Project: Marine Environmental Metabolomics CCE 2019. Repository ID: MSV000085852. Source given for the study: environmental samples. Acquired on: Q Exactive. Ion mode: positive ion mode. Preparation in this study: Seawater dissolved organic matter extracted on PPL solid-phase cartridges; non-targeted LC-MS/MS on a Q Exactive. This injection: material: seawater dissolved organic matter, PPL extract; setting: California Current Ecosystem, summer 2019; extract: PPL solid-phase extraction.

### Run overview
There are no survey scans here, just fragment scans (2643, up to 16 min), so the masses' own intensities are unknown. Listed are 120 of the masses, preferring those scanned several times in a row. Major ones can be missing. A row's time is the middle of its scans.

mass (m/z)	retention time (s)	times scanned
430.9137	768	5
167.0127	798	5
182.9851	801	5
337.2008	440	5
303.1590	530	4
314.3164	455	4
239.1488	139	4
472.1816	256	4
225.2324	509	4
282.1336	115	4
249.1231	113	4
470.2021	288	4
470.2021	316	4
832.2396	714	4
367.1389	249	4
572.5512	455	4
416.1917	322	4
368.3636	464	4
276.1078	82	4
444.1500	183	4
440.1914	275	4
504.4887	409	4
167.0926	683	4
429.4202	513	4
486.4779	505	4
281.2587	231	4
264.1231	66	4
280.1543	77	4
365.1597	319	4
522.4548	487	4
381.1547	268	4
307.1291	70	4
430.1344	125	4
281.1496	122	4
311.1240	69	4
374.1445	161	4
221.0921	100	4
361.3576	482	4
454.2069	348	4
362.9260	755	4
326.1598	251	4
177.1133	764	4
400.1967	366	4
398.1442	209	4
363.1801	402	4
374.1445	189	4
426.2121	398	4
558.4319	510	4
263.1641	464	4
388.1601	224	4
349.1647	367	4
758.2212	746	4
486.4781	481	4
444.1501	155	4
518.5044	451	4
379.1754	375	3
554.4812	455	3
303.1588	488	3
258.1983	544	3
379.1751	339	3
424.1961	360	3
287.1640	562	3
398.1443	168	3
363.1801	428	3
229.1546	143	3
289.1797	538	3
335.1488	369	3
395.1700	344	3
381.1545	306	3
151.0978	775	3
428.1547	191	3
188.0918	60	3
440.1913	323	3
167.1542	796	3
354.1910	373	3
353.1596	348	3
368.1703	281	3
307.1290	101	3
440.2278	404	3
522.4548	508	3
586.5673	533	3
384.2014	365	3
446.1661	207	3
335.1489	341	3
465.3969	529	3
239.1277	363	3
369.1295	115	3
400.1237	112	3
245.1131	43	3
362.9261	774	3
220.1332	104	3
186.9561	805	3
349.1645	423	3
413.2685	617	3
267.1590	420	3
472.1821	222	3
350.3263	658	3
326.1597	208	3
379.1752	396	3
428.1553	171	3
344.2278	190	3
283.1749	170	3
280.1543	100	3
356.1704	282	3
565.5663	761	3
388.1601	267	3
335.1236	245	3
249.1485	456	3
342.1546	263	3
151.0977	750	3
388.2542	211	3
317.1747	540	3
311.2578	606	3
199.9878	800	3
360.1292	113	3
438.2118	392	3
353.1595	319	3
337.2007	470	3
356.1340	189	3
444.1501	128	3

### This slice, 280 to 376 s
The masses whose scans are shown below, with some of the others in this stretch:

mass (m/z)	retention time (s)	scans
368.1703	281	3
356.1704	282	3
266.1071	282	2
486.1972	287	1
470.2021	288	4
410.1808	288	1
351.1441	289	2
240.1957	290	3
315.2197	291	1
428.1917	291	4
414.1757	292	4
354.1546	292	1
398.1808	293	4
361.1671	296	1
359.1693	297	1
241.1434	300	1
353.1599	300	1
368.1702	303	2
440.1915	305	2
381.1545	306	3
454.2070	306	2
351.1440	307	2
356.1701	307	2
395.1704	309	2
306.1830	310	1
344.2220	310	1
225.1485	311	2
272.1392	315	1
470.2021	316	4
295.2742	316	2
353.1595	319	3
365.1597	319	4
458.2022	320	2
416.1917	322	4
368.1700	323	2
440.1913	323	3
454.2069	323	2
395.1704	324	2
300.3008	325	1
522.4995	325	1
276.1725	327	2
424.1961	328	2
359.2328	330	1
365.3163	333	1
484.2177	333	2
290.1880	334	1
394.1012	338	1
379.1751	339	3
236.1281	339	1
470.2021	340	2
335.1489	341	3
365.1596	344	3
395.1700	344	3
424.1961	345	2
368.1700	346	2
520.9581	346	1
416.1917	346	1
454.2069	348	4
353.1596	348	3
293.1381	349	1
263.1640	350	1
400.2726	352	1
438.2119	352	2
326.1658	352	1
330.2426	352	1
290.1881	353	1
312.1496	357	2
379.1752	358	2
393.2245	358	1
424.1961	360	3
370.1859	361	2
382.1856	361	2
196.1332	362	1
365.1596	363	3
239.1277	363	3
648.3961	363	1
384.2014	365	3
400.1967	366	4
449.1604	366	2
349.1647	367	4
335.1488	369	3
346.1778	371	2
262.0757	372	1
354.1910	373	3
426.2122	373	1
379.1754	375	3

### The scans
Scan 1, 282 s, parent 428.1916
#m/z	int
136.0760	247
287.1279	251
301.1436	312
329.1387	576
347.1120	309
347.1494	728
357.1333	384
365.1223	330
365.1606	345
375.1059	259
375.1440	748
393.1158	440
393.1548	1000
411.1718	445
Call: Composition C20H30NO9+; not identified further. Estimated probability 1.00.
Fragment ions: 393.1548 C20H25O8+ loss of H2O + NH3; 375.1440 C20H23O7+ loss of 2 H2O + NH3; 365.1606 C19H25O7+ loss of CH5NO2; 357.1333 C20H21O6+; 347.1494 C19H23O6+; 329.1387 C19H21O5+; 301.1436 C18H21O4+; 287.1279 C17H19O4+

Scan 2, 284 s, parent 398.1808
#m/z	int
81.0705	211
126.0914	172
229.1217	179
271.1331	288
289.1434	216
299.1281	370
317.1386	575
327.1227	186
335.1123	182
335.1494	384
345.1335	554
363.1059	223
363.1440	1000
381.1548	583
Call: C19H28NO8+; most likely C19H24O8 as [M+NH4]+. No structure assigned. Estimated probability 0.98.
Fragment ions: 381.1548 C19H25O8+ loss of NH3; 363.1440 C19H23O7+ loss of H2O + NH3; 345.1335 C19H21O6+ loss of 2 H2O + NH3; 335.1494 C18H23O6+ loss of CH5NO2; 327.1227 C19H19O5+; 317.1386 C18H21O5+; 299.1281 C18H19O4+; 289.1434 C17H21O4+; 271.1331 C17H19O3+; 81.0705 C6H9+

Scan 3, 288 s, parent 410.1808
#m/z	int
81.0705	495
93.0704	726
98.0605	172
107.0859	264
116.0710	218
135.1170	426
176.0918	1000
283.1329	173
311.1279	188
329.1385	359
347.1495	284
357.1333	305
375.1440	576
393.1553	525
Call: Composition C20H28NO8+; not identified further. Estimated probability 1.00.
Fragment ions: 393.1553 C20H25O8+ loss of NH3; 375.1440 C20H23O7+ loss of H2O + NH3; 357.1333 C20H21O6+ loss of 2 H2O + NH3; 347.1495 C19H23O6+ loss of CH5NO2; 329.1385 C19H21O5+; 311.1279 C19H19O4+; 283.1329 C18H19O3+; 176.0918 C7H14NO4+; 135.1170 C10H15+; 107.0859 C8H11+; 93.0704 C7H9+; 81.0705 C6H9+

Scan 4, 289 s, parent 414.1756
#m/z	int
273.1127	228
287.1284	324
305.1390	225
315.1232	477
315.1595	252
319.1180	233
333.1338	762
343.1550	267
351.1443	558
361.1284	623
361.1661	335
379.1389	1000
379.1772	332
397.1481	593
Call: C19H28NO9+; most likely C19H24O9 as [M+NH4]+. No structure assigned. Estimated probability 0.97.
Fragment ions: 379.1389 C19H23O8+ loss of H2O + NH3; 361.1284 C19H21O7+ loss of 2 H2O + NH3; 351.1443 C18H23O7+ loss of CH5NO2; 333.1338 C18H21O6+; 319.1180 C17H19O6+; 315.1232 C18H19O5+; 305.1390 C17H21O5+; 287.1284 C17H19O4+; 273.1127 C16H17O4+

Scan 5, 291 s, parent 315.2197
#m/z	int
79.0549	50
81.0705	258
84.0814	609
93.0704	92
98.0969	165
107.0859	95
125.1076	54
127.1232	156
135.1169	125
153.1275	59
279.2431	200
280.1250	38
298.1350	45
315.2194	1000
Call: Mass differences fit HCl to 279.2431. Low-mass fragments fit 153.1275 C10H17O+, 135.1169 C10H15+, 127.1232 C7H15N2+, 125.1076 C7H13N2+, 107.0859 C8H11+, 98.0969 C6H12N+, 93.0704 C7H9+, 84.0814 C5H10N+, 81.0705 C6H9+, 79.0549 C6H7+. Formula: undetermined. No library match.

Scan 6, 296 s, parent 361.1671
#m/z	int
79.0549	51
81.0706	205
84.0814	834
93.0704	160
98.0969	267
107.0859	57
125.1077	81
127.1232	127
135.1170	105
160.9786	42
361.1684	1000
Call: Low-mass fragments fit 135.1170 C10H15+, 127.1232 C7H15N2+, 125.1077 C7H13N2+, 107.0859 C8H11+, 98.0969 C6H12N+, 93.0704 C7H9+, 84.0814 C5H10N+, 81.0706 C6H9+, 79.0549 C6H7+. Tentative formulas, best first: C20H26ClN2O2+, score 0.38. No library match.

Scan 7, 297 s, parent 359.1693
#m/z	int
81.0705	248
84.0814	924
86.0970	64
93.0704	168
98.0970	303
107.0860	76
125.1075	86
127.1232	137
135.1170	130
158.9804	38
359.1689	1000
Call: Low-mass fragments fit 135.1170 C10H15+, 127.1232 C7H15N2+, 125.1075 C7H13N2+, 107.0860 C8H11+, 98.0970 C6H12N+, 93.0704 C7H9+, 86.0970 C5H12N+, 84.0814 C5H10N+, 81.0705 C6H9+. Formula: undetermined. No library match.

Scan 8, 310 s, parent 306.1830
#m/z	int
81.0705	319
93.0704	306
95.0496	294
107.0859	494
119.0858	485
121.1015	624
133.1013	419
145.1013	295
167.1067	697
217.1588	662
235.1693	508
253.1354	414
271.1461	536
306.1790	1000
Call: Mass differences fit H2O + NH3 to 271.1461. Low-mass fragments fit 119.0858 C9H11+, 107.0859 C8H11+, 95.0496 C6H7O+, 93.0704 C7H9+, 81.0705 C6H9+. Formula: undetermined. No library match.

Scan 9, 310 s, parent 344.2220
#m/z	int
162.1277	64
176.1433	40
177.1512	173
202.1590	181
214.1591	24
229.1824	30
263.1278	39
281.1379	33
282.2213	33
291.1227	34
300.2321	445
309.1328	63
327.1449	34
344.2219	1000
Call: Composition C21H30NO3+; not identified further.

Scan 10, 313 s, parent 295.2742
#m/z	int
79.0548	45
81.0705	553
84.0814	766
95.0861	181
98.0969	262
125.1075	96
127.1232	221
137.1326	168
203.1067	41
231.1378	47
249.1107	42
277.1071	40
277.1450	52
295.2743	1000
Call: Ion formula probably C18H35N2O+. Estimated probability 0.79.
Fragment ions: 295.2743 precursor; 137.1326 C10H17+; 127.1232 C7H15N2+; 125.1075 C7H13N2+; 98.0969 C6H12N+; 95.0861 C7H11+; 84.0814 C5H10N+; 81.0705 C6H9+; 79.0548 C6H7+

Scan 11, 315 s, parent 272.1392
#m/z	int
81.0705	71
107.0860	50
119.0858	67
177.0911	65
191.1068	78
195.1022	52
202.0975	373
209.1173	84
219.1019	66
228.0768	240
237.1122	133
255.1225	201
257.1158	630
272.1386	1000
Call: Low-mass fragments fit 119.0858 C9H11+, 107.0860 C8H11+, 81.0705 C6H9+. Formula: undetermined. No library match.

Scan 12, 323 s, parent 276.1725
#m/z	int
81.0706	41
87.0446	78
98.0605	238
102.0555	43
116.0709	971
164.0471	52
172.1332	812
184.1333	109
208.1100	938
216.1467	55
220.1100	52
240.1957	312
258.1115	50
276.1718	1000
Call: Mass differences fit HCl to 240.1957, C5H8 to 208.1100. Low-mass fragments fit 172.1332 C9H18NO2+, 116.0709 C5H10NO2+, 98.0605 C5H8NO+, 87.0446 C4H7O2+. Formula: undetermined. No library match.

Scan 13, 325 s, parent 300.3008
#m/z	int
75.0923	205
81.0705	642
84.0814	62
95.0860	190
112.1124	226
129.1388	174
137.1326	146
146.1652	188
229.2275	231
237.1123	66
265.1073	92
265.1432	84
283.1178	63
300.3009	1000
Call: C17H38N3O+; most likely C17H37N3O as [M+H]+. No structure assigned. Estimated probability 0.76.
Fragment ions: 300.3009 precursor; 229.2275 C13H29N2O+ loss of C4H9N; 146.1652 C7H20N3+; 137.1326 C10H17+; 129.1388 C7H17N2+; 112.1124 C7H14N+; 95.0860 C7H11+; 84.0814 C5H10N+; 81.0705 C6H9+; 75.0923 C3H11N2+

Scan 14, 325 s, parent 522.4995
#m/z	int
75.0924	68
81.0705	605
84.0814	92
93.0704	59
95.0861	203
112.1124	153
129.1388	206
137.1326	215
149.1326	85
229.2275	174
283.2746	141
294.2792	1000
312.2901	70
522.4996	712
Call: Low-mass fragments fit 149.1326 C11H17+, 137.1326 C10H17+, 129.1388 C7H17N2+, 112.1124 C7H14N+, 95.0861 C7H11+, 93.0704 C7H9+, 84.0814 C5H10N+, 81.0705 C6H9+, 75.0924 C3H11N2+. Tentative formulas, best first: C32H64N3O2+, score 0.30. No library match.

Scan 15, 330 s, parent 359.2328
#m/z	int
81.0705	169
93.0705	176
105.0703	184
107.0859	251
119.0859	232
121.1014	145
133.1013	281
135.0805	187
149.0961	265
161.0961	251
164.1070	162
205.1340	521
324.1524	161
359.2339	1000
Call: C21H31N2O3+; most likely C21H30N2O3 as [M+H]+. No structure assigned. This scan alone may not settle the call. Estimated probability 0.77.
Fragment ions: 359.2339 precursor; 205.1340 C12H17N2O+; 164.1070 C10H14NO+; 161.0961 C11H13O+; 149.0961 C10H13O+; 135.0805 C9H11O+; 119.0859 C9H11+; 107.0859 C8H11+; 105.0703 C8H9+; 93.0705 C7H9+; 81.0705 C6H9+

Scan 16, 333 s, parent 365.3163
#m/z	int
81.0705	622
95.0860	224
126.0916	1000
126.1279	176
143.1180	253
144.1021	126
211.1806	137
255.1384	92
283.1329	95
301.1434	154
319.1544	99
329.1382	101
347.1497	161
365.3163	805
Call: Ion formula probably C22H41N2O2+. The call may need more than this one scan. Estimated probability 0.54.
Fragment ions: 365.3163 precursor; 211.1806 C12H23N2O+; 144.1021 C7H14NO2+; 143.1180 C7H15N2O+; 126.1279 C8H16N+; 126.0916 C7H12NO+; 95.0860 C7H11+; 81.0705 C6H9+

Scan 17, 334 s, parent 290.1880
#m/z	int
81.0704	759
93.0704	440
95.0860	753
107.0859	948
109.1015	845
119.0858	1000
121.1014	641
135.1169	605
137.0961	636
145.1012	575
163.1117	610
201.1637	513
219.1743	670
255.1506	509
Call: Mass differences fit H2O + NH3 to 255.1506. Low-mass fragments fit 137.0961 C9H13O+, 135.1169 C10H15+, 119.0858 C9H11+, 109.1015 C8H13+, 107.0859 C8H11+, 95.0860 C7H11+, 93.0704 C7H9+, 81.0704 C6H9+. Tentative formulas, best first: C14H29NO3P+, score 0.46. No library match.

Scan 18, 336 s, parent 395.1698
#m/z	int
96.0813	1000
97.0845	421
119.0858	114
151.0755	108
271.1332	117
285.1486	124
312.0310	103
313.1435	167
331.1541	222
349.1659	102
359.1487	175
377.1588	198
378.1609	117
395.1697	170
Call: C20H27O8+; most likely C20H26O8 as [M+H]+. No structure assigned.

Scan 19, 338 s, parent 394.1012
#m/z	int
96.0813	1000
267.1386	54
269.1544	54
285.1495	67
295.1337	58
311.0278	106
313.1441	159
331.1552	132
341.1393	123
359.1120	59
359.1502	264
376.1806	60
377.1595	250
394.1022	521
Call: Low-mass fragments fit 96.0813 C6H10N+. Formula: undetermined. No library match.

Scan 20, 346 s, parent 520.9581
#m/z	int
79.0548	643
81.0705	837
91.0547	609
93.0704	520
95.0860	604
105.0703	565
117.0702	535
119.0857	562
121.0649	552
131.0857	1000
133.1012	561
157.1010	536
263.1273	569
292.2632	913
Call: Low-mass fragments fit 131.0857 C10H11+, 121.0649 C8H9O+, 119.0857 C9H11+, 117.0702 C9H9+, 105.0703 C8H9+, 95.0860 C7H11+, 93.0704 C7H9+, 91.0547 C7H7+, 81.0705 C6H9+, 79.0548 C6H7+. Formula: undetermined. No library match.

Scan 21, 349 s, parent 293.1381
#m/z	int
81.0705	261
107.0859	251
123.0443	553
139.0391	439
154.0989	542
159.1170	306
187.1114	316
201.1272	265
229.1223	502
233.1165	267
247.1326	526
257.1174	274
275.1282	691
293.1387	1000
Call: Mass differences fit H2O to 275.1282, 2 H2O to 257.1174, CH2O2 to 247.1326, CH2O2 + H2O to 229.1223. Low-mass fragments fit 159.1170 C12H15+, 139.0391 C7H7O3+, 123.0443 C7H7O2+, 107.0859 C8H11+, 81.0705 C6H9+. Formula: undetermined. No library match.

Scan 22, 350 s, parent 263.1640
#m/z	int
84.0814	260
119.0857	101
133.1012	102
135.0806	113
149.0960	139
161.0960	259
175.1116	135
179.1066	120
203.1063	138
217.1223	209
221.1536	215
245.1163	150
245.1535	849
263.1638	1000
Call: Mass differences fit H2O to 245.1535, C2H2O to 221.1536, C2H6O to 217.1223. Low-mass fragments fit 149.0960 C10H13O+, 135.0806 C9H11O+, 119.0857 C9H11+, 84.0814 C5H10N+. Formula: undetermined. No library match.

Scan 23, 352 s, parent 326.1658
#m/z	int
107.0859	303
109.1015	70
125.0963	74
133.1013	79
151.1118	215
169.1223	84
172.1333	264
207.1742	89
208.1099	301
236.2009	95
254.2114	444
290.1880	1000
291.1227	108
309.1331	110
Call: Low-mass fragments fit 125.0963 C8H13O+, 109.1015 C8H13+, 107.0859 C8H11+. Formula: undetermined. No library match.

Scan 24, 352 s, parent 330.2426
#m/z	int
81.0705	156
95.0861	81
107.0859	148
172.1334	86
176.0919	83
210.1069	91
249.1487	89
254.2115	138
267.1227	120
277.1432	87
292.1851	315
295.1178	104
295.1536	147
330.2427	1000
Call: Low-mass fragments fit 172.1334 C9H18NO2+, 107.0859 C8H11+, 95.0861 C7H11+, 81.0705 C6H9+. Formula: undetermined. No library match.

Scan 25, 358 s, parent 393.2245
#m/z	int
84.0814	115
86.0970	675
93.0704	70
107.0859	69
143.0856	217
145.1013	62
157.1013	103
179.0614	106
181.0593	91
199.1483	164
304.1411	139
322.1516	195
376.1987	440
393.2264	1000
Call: Mass differences fit NH3 to 376.1987. Low-mass fragments fit 157.1013 C12H13+, 143.0856 C11H11+, 107.0859 C8H11+, 93.0704 C7H9+, 86.0970 C5H12N+, 84.0814 C5H10N+. Formula: undetermined. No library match.

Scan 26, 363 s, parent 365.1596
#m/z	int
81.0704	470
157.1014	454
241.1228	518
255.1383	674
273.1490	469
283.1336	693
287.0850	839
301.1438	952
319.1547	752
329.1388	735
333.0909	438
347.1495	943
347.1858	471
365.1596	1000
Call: C19H25O7+; most likely C19H24O7 as [M+H]+. No structure assigned. Estimated probability 0.94.
Fragment ions: 365.1596 precursor; 347.1495 C19H23O6+ loss of H2O; 329.1388 C19H21O5+ loss of 2 H2O; 319.1547 C18H23O5+ loss of CH2O2; 301.1438 C18H21O4+ loss of CH2O2 + H2O; 283.1336 C18H19O3+; 273.1490 C17H21O3+ loss of C2H4O4; 255.1383 C17H19O2+; 241.1228 C16H17O2+; 157.1014 C12H13+; 81.0704 C6H9+

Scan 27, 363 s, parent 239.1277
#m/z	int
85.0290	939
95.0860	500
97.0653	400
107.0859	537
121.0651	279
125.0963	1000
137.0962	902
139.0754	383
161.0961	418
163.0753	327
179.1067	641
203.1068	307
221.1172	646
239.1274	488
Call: C13H19O4+; most likely C13H18O4 as [M+H]+. No structure assigned. Estimated probability 0.96.
Fragment ions: 239.1274 precursor; 221.1172 C13H17O3+ loss of H2O; 203.1068 C13H15O2+ loss of 2 H2O; 179.1067 C11H15O2+ loss of C2H4O2; 163.0753 C10H11O2+ loss of C3H8O2; 161.0961 C11H13O+ loss of C2H6O3; 139.0754 C8H11O2+; 137.0962 C9H13O+; 125.0963 C8H13O+; 121.0651 C8H9O+; 107.0859 C8H11+; 97.0653 C6H9O+; 95.0860 C7H11+; 85.0290 C4H5O2+

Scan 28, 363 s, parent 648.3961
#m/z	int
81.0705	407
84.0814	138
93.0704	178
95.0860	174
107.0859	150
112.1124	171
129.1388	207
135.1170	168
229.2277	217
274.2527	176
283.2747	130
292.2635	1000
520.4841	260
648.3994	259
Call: Ion formula probably C32H58NO12+. The call may need more than this one scan. Estimated probability 0.60.
Fragment ions: 648.3994 precursor; 292.2635 C19H34NO+; 274.2527 C19H32N+; 135.1170 C10H15+; 107.0859 C8H11+; 95.0860 C7H11+; 93.0704 C7H9+; 81.0705 C6H9+

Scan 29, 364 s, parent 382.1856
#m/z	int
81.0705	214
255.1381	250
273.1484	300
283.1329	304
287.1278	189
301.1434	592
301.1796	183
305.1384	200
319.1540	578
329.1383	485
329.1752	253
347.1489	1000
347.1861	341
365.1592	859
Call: C19H28NO7+; most likely C19H24O7 as [M+NH4]+. No structure assigned. Estimated probability 0.94.
Fragment ions: 347.1489 C19H23O6+ loss of H2O + NH3; 329.1383 C19H21O5+ loss of 2 H2O + NH3; 319.1540 C18H23O5+ loss of CH5NO2; 305.1384 C17H21O5+ loss of C2H7NO2; 301.1434 C18H21O4+; 287.1278 C17H19O4+; 283.1329 C18H19O3+; 273.1484 C17H21O3+; 255.1381 C17H19O2+; 81.0705 C6H9+

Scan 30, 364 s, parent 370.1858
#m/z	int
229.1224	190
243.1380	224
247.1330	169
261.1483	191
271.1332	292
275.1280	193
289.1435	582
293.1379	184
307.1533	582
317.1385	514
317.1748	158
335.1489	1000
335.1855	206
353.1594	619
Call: C18H28NO7+; most likely C18H24O7 as [M+NH4]+. No structure assigned. Estimated probability 0.98.
Fragment ions: 335.1489 C18H23O6+ loss of H2O + NH3; 317.1385 C18H21O5+ loss of 2 H2O + NH3; 289.1435 C17H21O4+; 275.1280 C16H19O4+; 271.1332 C17H19O3+; 261.1483 C16H21O3+; 247.1330 C15H19O3+; 243.1380 C16H19O2+; 229.1224 C15H17O2+

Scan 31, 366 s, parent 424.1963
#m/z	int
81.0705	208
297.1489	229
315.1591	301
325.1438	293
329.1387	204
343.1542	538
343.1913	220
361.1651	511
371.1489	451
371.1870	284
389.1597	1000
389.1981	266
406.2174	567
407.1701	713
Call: C21H30NO8+; most likely C21H26O8 as [M+NH4]+. No structure assigned. Estimated probability 0.95.
Fragment ions: 407.1701 C21H27O8+ loss of NH3; 389.1597 C21H25O7+ loss of H2O + NH3; 371.1489 C21H23O6+ loss of 2 H2O + NH3; 361.1651 C20H25O6+ loss of CH5NO2; 343.1542 C20H23O5+; 329.1387 C19H21O5+; 325.1438 C20H21O4+; 315.1591 C19H23O4+; 297.1489 C19H21O3+; 81.0705 C6H9+

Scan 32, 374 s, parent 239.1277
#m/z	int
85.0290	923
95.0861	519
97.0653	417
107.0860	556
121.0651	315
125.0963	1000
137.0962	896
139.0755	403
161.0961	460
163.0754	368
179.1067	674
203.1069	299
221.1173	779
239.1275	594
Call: C13H19O4+; most likely C13H18O4 as [M+H]+. No structure assigned. Estimated probability 0.96.
Fragment ions: 239.1275 precursor; 221.1173 C13H17O3+ loss of H2O; 203.1069 C13H15O2+ loss of 2 H2O; 179.1067 C11H15O2+ loss of C2H4O2; 163.0754 C10H11O2+ loss of C3H8O2; 161.0961 C11H13O+ loss of C2H6O3; 139.0755 C8H11O2+; 137.0962 C9H13O+; 125.0963 C8H13O+; 121.0651 C8H9O+; 107.0860 C8H11+; 97.0653 C6H9O+; 95.0861 C7H11+; 85.0290 C4H5O2+

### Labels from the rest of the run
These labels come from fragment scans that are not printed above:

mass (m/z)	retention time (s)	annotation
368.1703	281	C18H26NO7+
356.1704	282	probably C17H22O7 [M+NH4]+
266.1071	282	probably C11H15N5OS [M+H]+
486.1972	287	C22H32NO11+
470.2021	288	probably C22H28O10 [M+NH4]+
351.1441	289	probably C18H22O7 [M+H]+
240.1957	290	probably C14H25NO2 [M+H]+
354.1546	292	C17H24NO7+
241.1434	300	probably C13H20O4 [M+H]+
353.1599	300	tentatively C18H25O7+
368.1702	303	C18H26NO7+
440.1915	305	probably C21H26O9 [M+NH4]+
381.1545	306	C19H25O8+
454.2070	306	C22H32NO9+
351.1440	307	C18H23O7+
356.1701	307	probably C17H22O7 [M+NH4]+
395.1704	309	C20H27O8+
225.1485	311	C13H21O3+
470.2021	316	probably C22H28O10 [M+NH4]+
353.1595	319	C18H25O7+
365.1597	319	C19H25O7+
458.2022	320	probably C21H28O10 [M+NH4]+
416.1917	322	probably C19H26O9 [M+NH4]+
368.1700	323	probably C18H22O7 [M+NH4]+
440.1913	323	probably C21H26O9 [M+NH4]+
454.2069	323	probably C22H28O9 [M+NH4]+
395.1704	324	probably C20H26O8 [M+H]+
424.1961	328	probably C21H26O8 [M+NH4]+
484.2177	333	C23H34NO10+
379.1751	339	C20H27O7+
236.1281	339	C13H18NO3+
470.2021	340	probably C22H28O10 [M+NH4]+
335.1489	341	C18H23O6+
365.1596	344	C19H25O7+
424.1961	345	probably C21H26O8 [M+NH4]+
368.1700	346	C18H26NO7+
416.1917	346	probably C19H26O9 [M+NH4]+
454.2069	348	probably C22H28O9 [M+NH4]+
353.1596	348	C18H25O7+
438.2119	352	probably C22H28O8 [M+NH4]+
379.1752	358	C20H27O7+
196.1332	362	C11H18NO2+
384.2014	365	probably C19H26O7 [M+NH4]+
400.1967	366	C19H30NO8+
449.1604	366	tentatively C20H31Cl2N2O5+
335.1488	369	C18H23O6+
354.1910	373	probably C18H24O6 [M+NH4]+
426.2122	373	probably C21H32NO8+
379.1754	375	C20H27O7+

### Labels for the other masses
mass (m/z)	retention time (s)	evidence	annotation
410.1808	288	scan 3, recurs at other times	C20H28NO8+ (perhaps background, or a peak's tail)
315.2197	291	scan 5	unknown
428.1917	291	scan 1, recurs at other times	C20H30NO9+ (perhaps background, or a peak's tail)
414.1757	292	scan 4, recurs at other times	probably C19H24O9 [M+NH4]+ (perhaps background, or a peak's tail)
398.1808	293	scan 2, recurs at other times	probably C19H24O8 [M+NH4]+ (perhaps background, or a peak's tail)
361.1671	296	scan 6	unknown
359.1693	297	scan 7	unknown
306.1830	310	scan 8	unknown
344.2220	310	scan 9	probably C21H30NO3+
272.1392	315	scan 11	unknown
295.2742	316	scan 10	tentatively C18H35N2O+
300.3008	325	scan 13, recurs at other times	probably C17H37N3O [M+H]+ (perhaps background, or a peak's tail)
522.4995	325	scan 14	unknown
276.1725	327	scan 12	unknown
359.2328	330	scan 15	probably C21H30N2O3 [M+H]+
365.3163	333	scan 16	tentatively C22H41N2O2+
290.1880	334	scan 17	unknown
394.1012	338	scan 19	unknown
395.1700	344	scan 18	probably C20H26O8 [M+H]+
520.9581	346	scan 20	unknown
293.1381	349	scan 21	unknown
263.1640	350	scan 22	unknown
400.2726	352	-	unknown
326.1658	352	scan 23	unknown
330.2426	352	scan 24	unknown
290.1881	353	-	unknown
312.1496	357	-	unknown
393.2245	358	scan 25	unknown
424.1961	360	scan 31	probably C21H26O8 [M+NH4]+
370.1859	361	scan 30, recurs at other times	probably C18H24O7 [M+NH4]+ (perhaps background, or a peak's tail)
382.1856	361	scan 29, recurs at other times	probably C19H24O7 [M+NH4]+ (perhaps background, or a peak's tail)
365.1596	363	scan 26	probably C19H24O7 [M+H]+
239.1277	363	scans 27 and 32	probably C13H18O4 [M+H]+
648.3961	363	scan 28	tentatively C32H58NO12+
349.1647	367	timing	probably [M+H-H2O]+ of the molecule that gives 384.2014 (C19H26O7)
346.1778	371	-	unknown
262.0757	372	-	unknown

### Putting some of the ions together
- At 365 s, 2 masses probably come from one molecule, C19H26O7: 384.2014 [M+NH4]+ and 349.1647 [M+H-H2O]+.